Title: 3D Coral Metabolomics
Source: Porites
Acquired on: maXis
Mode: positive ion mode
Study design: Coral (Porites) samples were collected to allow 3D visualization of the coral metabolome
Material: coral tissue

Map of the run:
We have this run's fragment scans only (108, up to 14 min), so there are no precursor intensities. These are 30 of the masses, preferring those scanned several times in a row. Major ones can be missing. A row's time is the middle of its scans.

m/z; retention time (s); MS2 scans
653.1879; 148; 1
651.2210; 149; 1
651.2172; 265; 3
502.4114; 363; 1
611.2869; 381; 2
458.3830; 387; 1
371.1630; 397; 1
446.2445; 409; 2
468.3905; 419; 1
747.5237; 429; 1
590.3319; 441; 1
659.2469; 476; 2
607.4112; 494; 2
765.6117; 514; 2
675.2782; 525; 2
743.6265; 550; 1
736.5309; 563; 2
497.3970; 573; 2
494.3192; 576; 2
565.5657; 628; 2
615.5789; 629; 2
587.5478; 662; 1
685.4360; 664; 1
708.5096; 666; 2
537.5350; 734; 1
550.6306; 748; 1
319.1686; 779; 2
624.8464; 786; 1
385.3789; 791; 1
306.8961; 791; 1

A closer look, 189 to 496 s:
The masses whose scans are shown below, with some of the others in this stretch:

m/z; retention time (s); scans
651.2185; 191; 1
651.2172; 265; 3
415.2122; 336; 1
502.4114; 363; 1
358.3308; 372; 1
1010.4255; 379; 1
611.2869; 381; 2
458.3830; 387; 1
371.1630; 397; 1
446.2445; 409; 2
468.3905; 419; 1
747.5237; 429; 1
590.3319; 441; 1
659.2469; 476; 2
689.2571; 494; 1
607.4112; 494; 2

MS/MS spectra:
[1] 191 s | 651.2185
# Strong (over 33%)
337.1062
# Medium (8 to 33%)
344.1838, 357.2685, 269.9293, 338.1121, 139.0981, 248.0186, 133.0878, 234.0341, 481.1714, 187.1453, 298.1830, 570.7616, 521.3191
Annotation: Best ion formula, uncertain: C36H36NaO10+. Another ion of the same compound would help confirm this.

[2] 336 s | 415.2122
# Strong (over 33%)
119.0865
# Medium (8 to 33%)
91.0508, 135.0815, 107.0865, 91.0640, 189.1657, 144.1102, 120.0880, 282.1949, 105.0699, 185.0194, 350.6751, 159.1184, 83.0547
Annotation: C24H31O6+; most likely C24H30O6 as [M+H]+. No structure assigned. Estimated probability 0.70.
Peak formulas, by exact mass:
- 135.0815 C9H11O+
- 119.0865 C9H11+
- 107.0865 C8H11+
- 105.0699 C8H9+

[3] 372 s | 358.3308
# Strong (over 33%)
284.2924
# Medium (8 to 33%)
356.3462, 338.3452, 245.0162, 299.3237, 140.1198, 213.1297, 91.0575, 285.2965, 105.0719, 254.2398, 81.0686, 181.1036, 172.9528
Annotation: Best ion formula, uncertain: C21H44NO3+. Much of the strong signal is not assigned to this ion.

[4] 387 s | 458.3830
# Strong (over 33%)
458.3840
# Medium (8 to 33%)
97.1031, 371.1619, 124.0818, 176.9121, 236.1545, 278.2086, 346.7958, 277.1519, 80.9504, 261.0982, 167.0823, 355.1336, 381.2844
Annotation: Not annotated.

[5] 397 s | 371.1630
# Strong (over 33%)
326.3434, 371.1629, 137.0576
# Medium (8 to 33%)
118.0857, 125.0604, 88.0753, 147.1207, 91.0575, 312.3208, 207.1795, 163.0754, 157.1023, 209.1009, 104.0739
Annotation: Fragments with one fitting formula: 157.1023 C12H13+, 118.0857 C5H12NO2+, 88.0753 C4H10NO+.

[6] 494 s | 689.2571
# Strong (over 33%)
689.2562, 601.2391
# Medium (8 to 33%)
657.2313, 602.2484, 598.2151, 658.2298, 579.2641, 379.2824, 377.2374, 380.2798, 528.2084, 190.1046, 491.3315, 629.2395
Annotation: Neutral losses: CH4O to 657.2313, C2H4O2 to 629.2395.

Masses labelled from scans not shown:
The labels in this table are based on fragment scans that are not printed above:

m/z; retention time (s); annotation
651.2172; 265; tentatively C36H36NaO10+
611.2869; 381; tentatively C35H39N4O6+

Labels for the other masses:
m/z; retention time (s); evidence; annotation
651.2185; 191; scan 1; tentatively C36H36NaO10+
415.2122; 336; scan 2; probably C24H30O6 [M+H]+
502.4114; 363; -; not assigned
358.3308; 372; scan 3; tentatively C21H44NO3+ (the spectrum may be mixed)
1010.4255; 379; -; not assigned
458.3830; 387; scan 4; not assigned
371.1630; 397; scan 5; not assigned
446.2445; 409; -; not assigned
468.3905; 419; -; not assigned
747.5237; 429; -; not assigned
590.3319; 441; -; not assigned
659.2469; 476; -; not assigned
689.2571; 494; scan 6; not assigned
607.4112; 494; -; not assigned